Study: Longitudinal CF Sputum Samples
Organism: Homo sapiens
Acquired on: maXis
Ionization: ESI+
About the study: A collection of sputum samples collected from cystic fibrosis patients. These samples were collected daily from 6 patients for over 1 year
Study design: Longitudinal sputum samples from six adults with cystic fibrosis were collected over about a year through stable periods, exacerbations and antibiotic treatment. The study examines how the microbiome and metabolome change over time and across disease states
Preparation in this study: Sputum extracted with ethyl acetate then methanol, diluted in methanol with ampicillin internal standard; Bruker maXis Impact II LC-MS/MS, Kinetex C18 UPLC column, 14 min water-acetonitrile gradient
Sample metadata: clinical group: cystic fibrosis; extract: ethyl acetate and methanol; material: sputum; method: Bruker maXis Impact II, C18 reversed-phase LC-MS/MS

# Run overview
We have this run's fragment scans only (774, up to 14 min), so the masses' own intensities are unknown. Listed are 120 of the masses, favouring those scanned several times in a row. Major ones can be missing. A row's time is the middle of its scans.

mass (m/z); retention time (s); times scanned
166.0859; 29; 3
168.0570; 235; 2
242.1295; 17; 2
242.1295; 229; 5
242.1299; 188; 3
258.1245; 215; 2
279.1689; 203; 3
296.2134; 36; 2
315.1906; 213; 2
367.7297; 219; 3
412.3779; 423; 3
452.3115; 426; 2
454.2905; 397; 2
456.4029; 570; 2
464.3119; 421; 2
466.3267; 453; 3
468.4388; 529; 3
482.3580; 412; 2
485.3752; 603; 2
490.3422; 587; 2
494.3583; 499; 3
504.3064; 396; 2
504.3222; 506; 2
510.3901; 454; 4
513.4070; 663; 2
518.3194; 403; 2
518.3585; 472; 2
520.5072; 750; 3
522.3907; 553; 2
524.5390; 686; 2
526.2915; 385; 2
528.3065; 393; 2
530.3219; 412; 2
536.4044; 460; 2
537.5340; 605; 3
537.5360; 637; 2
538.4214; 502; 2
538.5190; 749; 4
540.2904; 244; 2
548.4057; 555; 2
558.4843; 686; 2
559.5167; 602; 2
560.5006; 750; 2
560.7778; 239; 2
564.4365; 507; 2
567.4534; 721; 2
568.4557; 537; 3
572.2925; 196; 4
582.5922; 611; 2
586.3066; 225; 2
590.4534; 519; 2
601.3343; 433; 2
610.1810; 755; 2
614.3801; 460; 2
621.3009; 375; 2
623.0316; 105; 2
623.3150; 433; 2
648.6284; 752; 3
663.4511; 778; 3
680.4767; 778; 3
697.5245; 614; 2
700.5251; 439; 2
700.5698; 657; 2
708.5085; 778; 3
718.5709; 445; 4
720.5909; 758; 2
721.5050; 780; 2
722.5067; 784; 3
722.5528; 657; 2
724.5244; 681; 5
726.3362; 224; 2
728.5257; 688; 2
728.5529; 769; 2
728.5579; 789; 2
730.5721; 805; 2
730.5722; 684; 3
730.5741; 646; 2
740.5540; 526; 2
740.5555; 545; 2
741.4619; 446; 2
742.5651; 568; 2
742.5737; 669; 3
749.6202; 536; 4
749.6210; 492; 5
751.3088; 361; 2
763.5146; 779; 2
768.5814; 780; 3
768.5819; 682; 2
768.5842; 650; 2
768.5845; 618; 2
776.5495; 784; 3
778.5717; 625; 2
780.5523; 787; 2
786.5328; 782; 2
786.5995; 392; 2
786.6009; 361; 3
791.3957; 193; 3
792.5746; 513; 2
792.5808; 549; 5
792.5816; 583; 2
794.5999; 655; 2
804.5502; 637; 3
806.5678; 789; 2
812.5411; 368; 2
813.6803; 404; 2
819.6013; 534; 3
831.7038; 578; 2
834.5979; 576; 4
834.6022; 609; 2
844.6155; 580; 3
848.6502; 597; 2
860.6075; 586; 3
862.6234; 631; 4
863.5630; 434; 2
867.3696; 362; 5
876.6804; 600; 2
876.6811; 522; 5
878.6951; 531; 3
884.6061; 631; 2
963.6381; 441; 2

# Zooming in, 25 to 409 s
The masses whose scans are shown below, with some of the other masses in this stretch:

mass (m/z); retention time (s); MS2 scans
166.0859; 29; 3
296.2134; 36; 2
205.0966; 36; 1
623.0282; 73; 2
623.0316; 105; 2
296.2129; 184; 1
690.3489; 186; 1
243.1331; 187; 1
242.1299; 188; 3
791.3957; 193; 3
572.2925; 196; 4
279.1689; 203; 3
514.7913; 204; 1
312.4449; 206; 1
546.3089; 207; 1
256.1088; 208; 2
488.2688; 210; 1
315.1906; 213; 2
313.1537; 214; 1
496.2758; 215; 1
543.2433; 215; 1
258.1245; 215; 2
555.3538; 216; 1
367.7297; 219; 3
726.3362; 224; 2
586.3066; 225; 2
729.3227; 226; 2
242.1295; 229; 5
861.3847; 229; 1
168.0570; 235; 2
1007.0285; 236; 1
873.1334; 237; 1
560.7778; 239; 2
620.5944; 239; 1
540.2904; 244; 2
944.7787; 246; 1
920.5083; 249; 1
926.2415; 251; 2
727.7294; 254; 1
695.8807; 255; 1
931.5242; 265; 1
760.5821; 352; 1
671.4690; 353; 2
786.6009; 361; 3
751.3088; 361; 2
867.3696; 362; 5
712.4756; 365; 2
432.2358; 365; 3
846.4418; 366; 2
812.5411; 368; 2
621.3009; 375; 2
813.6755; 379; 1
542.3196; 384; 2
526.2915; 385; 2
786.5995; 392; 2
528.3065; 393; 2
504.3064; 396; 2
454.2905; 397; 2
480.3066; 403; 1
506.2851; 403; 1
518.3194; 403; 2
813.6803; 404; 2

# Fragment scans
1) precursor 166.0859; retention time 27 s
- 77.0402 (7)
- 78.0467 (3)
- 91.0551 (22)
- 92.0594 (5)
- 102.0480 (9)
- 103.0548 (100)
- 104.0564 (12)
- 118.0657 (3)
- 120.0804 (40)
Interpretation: Tentatively Phenylalanine, NC(Cc1ccccc1)C(=O)O (C9H11NO2, [M+H]+). (p = 0.68).
Peaks:
- 120.0804 C8H10N+ (CH2O2 lost)
- 103.0548 C8H7+ (CH5NO2 lost)
Ranked candidates for C9H11NO2 [M+H]+:
- Phenylalanine, NC(Cc1ccccc1)C(=O)O (0.68)
- not listed (0.32)

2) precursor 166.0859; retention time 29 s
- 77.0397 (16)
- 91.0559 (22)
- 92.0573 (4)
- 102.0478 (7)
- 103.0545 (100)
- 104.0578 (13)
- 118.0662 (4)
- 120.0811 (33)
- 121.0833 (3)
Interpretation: Best ion formula, uncertain: C9H12NO2+. A better scan would help confirm this. (p = 0.73).
Peaks:
- 120.0811 C8H10N+ (CH2O2 lost)
- 103.0545 C8H7+ (CH5NO2 lost)
Ranked candidates for C9H11NO2 [M+H]+:
- Phenylalanine, NC(Cc1ccccc1)C(=O)O (0.23)
- not listed (0.77)

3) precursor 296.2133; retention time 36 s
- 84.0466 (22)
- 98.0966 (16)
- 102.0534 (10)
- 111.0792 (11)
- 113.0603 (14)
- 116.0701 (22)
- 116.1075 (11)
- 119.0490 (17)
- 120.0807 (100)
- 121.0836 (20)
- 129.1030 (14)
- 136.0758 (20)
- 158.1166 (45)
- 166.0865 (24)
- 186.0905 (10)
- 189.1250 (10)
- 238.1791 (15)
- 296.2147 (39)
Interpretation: Small ions: 120.0807 C8H10N+, 98.0966 C6H12N+. No formula scored well. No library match.

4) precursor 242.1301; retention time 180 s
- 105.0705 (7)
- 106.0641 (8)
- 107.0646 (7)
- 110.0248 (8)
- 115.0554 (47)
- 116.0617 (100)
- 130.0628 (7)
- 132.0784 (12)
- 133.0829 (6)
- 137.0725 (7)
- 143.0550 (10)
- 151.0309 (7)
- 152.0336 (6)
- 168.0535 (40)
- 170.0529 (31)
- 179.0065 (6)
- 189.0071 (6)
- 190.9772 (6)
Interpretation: Best ion formula, uncertain: C13H21ClNO+. A better scan would help confirm this.

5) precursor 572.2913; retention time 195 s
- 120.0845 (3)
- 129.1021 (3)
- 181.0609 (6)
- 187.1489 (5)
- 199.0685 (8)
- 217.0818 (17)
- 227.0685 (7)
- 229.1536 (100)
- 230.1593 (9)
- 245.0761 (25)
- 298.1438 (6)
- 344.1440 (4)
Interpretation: Ion C25H42N5O10+, likely [M+H]+ of C25H41N5O10; structure open. (p = 0.94).
Peaks:
- 298.1438 C18H20NO3+
- 245.0761 C9H13N2O6+
- 229.1536 C11H21N2O3+
- 217.0818 C8H13N2O5+
- 187.1489 C14H19+
- 181.0609 C8H9N2O3+

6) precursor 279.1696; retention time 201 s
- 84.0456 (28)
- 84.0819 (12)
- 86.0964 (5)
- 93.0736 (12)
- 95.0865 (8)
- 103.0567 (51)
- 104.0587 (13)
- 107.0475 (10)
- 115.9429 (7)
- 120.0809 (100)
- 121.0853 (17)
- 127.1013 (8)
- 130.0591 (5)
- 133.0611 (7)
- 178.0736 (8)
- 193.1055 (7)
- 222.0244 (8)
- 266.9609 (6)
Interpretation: The ion is C15H23N2O3+. A better scan would help confirm this.

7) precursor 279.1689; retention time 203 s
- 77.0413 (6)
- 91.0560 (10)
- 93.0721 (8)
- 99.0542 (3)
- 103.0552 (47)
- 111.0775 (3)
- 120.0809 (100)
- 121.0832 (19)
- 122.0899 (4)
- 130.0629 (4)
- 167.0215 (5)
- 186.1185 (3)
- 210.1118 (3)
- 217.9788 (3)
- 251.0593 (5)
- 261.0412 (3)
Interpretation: Ion C15H23N2O3+, likely [M+H]+ of C15H22N2O3; structure open. A better scan would help confirm this. (p = 0.90).
Peaks:
- 120.0809 C8H10N+
Ranked candidates for C15H22N2O3 [M+H]+:
- H-Phe-Leu-OH, CC(C)CC(NC(=O)C(N)Cc1ccccc1)C(=O)O (0.13)
- Phenylalanylisoleucine, CCC(C)C(NC(=O)C(N)Cc1ccccc1)C(=O)O (0.07)
- not listed (0.80)

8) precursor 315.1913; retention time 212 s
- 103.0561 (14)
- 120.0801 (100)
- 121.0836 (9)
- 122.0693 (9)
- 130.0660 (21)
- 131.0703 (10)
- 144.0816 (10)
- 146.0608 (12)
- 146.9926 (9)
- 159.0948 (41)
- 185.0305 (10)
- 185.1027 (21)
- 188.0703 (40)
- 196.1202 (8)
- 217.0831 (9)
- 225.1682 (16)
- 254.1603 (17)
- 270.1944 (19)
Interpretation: Small ions: 120.0801 C8H10N+. No formula scored well. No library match.

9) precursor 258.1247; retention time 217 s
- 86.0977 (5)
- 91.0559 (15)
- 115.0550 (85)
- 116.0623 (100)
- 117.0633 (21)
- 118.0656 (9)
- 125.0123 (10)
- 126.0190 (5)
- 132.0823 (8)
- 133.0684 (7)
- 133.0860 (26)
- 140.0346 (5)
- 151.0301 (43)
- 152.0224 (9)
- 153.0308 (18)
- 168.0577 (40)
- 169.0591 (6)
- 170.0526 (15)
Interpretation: Tentatively CC(NC(C)(C)CO)C(O)c1cccc(Cl)c1 (C13H20ClNO2, [M+H]+). (p = 0.51). Class: Benzene and substituted derivatives. A better scan would help confirm this.
Peaks:
- 168.0577 C9H11ClN+ (C4H10O2 lost)
- 116.0623 C9H8+•
- 115.0550 C9H7+
Ranked candidates for C13H20ClNO2 [M+H]+:
- CC(NC(C)(C)CO)C(O)c1cccc(Cl)c1 (0.51)
- COCC(C)OC(c1cccc(Cl)c1)C(C)N (0.03)
- CC(NC(C)(C)CO)C(O)c1ccc(Cl)cc1 (0.03)
- not listed (0.43)

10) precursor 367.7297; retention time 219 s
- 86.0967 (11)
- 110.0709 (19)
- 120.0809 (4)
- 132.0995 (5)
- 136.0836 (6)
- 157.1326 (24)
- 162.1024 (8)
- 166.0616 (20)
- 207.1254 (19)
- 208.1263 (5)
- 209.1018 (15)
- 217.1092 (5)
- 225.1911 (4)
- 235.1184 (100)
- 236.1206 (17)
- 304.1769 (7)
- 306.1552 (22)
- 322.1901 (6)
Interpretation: Small ions: 110.0709 C5H8N3+, 86.0967 C5H12N+. No formula scored well. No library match.

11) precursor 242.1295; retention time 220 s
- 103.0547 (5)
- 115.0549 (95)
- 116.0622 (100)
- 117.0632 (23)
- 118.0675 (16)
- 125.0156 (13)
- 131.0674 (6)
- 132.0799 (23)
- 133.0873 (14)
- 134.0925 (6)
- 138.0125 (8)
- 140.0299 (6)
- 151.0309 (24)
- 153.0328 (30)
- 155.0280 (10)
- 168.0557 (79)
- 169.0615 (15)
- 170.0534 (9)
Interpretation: Small ions: 132.0799 C9H10N+, 115.0549 C9H7+, 103.0547 C8H7+. No formula scored well. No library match.

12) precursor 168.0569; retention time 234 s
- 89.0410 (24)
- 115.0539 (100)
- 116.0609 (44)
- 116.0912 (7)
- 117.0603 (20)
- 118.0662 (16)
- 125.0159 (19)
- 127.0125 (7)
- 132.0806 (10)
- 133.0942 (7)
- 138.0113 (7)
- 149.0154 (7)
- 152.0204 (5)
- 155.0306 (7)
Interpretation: Best ion formula, uncertain: C9H11ClN+. A better scan would help confirm this. Some main peaks are unassigned, so the spectrum may be mixed.

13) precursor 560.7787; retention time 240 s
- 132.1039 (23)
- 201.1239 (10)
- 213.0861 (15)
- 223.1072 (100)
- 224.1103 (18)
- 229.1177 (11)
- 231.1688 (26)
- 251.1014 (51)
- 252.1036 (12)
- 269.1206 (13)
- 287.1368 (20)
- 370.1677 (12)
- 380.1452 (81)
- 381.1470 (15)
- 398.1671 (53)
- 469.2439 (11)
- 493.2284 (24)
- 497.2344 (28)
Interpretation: No formula scored well. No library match.

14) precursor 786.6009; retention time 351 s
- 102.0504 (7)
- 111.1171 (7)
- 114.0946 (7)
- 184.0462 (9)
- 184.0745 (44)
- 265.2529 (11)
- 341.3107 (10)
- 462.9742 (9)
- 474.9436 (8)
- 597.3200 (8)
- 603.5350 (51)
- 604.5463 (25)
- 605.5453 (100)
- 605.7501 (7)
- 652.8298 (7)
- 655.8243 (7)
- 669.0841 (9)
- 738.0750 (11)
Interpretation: Best ion formula, uncertain: C44H85NO8P+. A better scan would help confirm this. (p = 0.87).
Peaks:
- 604.5463 C42H70NO+
- 603.5350 C39H71O4+
- 265.2529 C18H33O+
- 111.1171 C8H15+

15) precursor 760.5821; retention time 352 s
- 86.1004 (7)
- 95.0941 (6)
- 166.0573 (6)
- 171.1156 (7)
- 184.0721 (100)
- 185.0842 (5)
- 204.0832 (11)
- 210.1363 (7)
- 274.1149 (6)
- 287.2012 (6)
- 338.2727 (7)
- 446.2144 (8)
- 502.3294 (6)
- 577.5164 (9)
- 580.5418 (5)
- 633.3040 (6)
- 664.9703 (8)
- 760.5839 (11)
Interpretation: phosphatidylcholine; PC 34:1; C42H82NO8P; [M+H]+.
Peaks:
- 760.5839 precursor
- 577.5164 C37H69O4+
- 502.3294 C26H49NO6P+
- 287.2012 C19H27O2+

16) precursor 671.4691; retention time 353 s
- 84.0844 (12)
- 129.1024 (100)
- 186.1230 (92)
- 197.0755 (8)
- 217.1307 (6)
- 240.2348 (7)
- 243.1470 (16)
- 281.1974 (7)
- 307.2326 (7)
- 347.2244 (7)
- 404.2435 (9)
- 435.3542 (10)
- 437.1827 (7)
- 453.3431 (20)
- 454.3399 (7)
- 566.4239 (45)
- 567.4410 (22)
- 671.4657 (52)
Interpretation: Ion C33H63N6O8+, likely [M+H]+ of C33H62N6O8; structure open. (p = 0.75).
Peaks:
- 671.4657 precursor
- 567.4410 C26H59N6O7+
- 435.3542 C21H47N4O5+
- 307.2326 C13H31N4O4+
- 281.1974 C14H25N4O2+
- 186.1230 C8H16N3O2+
- 129.1024 C6H13N2O+

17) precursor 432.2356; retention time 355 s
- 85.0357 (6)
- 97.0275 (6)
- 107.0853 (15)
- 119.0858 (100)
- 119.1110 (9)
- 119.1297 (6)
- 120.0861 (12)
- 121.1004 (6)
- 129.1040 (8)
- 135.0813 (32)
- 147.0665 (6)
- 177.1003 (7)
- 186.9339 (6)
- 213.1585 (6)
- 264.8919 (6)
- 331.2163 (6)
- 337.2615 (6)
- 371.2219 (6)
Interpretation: Best ion formula, uncertain: C24H34NO6+. A better scan would help confirm this. (p = 0.88).
Peaks:
- 371.2219 C23H31O4+ (CH3NO2 lost)
- 121.1004 C9H13+
- 119.0858 C9H11+
- 107.0853 C8H11+
- 97.0275 C5H5O2+

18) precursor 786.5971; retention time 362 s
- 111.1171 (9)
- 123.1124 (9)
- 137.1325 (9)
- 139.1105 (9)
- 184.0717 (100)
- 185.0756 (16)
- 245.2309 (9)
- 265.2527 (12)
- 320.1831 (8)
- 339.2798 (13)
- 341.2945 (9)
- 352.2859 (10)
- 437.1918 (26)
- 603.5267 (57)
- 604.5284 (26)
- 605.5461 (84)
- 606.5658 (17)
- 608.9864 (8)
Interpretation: Level 3: PC 36:2 | C44H84NO8P | [M+H]+.
Peaks:
- 605.5461 C39H73O4+
- 352.2859 C21H38NO3+
- 265.2527 C18H33O+
- 137.1325 C10H17+
- 111.1171 C8H15+

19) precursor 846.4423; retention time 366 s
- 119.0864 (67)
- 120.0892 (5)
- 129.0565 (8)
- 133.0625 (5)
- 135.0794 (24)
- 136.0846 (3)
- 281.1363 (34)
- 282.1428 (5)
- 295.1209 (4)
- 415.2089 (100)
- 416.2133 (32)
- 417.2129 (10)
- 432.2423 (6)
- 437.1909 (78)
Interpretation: Best ion formula, uncertain: C48H64NO12+. Another ion of the same compound would help confirm this. (p = 0.60).
Peaks:
- 437.1909 C33H25O+
- 432.2423 C17H38NO11+
- 415.2089 C24H31O6+
- 281.1363 C15H21O5+
- 135.0794 C9H11O+

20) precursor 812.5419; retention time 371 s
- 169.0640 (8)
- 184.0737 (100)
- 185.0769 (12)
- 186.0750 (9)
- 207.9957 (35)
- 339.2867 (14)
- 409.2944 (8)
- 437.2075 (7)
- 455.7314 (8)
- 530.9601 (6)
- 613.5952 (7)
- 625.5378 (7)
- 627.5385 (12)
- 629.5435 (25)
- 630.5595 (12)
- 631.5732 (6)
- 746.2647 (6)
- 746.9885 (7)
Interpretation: Likely the lipid PS 38:4 (C44H78NO10P, [M+H]+). (p = 0.74).
Peaks:
- 625.5378 C38H73O6+
- 437.2075 C23H34O6P+
- 409.2944 C24H41O5+
- 186.0750 C8H12NO4+
- 169.0640 C12H9O+

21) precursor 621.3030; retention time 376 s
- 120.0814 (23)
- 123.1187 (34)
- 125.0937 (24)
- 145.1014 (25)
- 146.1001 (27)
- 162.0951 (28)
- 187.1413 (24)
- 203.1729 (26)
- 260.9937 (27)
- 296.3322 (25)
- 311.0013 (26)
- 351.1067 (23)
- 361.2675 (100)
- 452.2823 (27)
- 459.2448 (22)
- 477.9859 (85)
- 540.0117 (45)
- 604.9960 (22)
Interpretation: Small ions: 145.1014 C11H13+, 120.0814 C8H10N+. No formula scored well. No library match.

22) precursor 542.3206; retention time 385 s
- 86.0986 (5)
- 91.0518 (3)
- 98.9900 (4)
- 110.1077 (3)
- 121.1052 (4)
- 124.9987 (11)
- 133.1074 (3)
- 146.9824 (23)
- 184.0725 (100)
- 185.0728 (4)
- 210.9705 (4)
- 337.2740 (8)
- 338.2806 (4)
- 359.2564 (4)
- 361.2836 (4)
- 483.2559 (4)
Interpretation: Best ion formula, uncertain: C26H50NNaO7P+. (p = 0.87).
Peaks:
- 337.2740 C21H37O3+
- 146.9824 C2H5NaO4P+

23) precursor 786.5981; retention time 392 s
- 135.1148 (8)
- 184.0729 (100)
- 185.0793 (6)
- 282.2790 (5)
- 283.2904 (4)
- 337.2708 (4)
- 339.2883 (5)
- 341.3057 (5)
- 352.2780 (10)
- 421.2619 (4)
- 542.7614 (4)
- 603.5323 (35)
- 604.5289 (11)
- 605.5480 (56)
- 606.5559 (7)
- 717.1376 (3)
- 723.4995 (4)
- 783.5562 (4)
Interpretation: Fragments are those of a phosphatidylcholine. Mass fits PC 36:2, C44H84NO8P, as [M+H]+.
Peaks:
- 606.5559 C35H77NO4P+
- 605.5480 C39H73O4+
- 604.5289 C38H70NO4+
- 603.5323 C39H71O4+
- 341.3057 C21H41O3+
- 339.2883 C21H39O3+
- 282.2790 C18H36NO+

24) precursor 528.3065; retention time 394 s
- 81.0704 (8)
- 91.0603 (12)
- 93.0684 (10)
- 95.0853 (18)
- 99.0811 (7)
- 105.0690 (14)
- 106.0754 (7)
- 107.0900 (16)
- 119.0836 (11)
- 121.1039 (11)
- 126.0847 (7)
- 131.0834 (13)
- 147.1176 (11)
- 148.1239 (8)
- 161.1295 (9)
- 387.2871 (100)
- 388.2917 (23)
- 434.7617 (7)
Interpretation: Level 3: LPE 22:5 | C27H46NO7P | [M+H]+. Double-bond position and branching are not determined.
Peaks:
- 387.2871 C25H39O3+
- 105.0690 C8H9+
- 99.0811 C6H11O+
- 95.0853 C7H11+
- 81.0704 C6H9+

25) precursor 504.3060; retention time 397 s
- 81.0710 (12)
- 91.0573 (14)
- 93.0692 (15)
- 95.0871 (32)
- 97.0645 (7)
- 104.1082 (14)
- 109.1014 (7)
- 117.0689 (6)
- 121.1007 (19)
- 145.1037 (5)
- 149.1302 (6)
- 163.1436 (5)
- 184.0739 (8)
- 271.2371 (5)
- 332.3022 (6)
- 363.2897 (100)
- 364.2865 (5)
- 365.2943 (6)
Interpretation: The ion is C25H47NO7P+. (p = 1.00).
Peaks:
- 363.2897 C23H39O3+
- 121.1007 C9H13+
- 117.0689 C9H9+
- 109.1014 C8H13+
- 97.0645 C6H9O+
- 93.0692 C7H9+

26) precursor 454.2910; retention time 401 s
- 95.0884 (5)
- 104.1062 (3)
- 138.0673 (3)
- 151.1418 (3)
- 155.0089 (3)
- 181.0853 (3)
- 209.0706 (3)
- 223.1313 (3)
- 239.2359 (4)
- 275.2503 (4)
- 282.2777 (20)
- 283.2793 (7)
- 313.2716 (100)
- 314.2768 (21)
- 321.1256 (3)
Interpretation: lysophosphatidylethanolamine; LPE 16:0; C21H44NO7P; [M+H]+.
Peaks:
- 313.2716 C19H37O3+
- 282.2777 C18H36NO+

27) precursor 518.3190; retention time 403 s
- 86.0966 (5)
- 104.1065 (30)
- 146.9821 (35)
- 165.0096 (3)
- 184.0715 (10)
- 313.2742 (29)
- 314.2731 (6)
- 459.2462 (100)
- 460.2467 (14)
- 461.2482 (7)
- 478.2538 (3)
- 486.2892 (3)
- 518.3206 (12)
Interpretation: Tentative: LPC 16:0 (C24H50NO7P, [M+Na]+). The spectrum gives chain length, not branching or attachment site.
Peaks:
- 518.3206 precursor
- 459.2462 C21H41NaO7P+ (C3H9N lost)
- 313.2742 C19H37O3+
- 146.9821 C2H5NaO4P+
- 104.1065 C5H14NO+
- 86.0966 C5H12N+

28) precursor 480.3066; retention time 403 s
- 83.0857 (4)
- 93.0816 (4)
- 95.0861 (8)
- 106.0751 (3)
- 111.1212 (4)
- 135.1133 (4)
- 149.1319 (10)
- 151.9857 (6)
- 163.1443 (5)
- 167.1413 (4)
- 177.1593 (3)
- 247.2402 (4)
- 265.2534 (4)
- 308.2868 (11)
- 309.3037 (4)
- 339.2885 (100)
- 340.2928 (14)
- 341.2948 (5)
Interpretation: lysophosphatidylethanolamine; LPE 18:1; C23H46NO7P; [M+H]+.
Peaks:
- 339.2885 C21H39O3+
- 265.2534 C18H33O+
- 149.1319 C11H17+
- 95.0861 C7H11+
- 83.0857 C6H11+

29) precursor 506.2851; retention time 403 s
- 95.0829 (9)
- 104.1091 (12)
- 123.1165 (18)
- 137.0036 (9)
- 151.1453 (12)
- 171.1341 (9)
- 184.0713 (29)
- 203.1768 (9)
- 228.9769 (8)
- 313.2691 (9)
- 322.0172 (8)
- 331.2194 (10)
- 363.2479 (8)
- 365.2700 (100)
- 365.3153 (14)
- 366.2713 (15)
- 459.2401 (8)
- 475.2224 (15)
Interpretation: Best ion formula, uncertain: C24H45NO8P+. A better scan would help confirm this. (p = 0.88).
Peaks:
- 365.2700 C22H37O4+
- 123.1165 C9H15+

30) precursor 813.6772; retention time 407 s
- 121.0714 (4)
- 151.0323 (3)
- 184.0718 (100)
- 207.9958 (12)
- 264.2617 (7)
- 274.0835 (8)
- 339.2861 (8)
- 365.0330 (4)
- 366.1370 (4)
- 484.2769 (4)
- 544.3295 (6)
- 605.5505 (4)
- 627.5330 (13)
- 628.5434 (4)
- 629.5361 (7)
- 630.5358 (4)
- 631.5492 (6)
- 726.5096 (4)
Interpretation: sphingomyelin; SM 42:2;O2; C47H93N2O6P; [M+H]+.
Peaks:
- 631.5492 C36H76N2O4P+
- 629.5361 C36H74N2O4P+
- 628.5434 C37H75NO4P+
- 274.0835 C11H17NO5P+

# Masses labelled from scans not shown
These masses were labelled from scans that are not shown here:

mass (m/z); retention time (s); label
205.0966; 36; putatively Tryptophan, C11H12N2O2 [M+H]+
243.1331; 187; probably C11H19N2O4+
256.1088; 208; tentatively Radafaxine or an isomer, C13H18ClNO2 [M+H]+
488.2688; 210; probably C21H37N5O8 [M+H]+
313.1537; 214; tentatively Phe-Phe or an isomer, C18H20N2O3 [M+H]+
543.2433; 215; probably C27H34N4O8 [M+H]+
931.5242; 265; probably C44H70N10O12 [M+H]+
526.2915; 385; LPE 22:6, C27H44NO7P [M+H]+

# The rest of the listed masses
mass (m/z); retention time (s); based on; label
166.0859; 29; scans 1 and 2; tentatively Phenylalanine, C9H11NO2 [M+H]+
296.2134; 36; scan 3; unlabelled
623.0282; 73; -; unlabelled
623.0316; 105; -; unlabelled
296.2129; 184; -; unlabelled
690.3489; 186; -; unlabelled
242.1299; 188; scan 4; tentatively C13H21ClNO+
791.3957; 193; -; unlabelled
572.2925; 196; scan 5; probably C25H41N5O10 [M+H]+
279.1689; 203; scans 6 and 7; probably C15H22N2O3 [M+H]+
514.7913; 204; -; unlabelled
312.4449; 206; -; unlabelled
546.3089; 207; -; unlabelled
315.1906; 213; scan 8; unlabelled
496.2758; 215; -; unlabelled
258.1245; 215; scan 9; tentatively CC(NC(C)(C)CO)C(O)c1cccc(Cl)c1, C13H20ClNO2 [M+H]+
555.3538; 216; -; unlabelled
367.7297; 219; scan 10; unlabelled
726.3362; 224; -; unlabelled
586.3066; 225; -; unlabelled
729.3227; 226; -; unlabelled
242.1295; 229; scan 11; unlabelled
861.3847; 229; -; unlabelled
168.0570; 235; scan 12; tentatively C9H11ClN+ (the spectrum may be mixed)
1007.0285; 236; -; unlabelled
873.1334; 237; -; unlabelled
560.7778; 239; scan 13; unlabelled
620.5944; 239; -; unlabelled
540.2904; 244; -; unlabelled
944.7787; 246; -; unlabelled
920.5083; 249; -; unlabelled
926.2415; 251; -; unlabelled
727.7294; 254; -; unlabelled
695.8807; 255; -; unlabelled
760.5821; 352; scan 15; PC 34:1, C42H82NO8P [M+H]+
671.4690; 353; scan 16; probably C33H62N6O8 [M+H]+
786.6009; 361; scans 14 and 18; PC 36:2, C44H84NO8P [M+H]+
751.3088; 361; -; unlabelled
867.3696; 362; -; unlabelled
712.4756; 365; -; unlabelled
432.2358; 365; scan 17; tentatively C24H34NO6+
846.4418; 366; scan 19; tentatively C48H64NO12+
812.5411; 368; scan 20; likely PS 38:4, C44H78NO10P [M+H]+
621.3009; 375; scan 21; unlabelled
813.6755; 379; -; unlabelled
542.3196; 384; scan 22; tentatively C26H50NNaO7P+
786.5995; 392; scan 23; PC 36:2, C44H84NO8P [M+H]+
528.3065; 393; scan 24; LPE 22:5, C27H46NO7P [M+H]+
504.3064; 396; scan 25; C25H47NO7P+
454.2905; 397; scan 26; LPE 16:0, C21H44NO7P [M+H]+
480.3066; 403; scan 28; LPE 18:1, C23H46NO7P [M+H]+
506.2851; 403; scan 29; tentatively C24H45NO8P+
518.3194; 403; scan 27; tentatively LPC 16:0 or an isomer, C24H50NO7P [M+Na]+
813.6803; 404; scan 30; SM 42:2;O2, C47H93N2O6P [M+H]+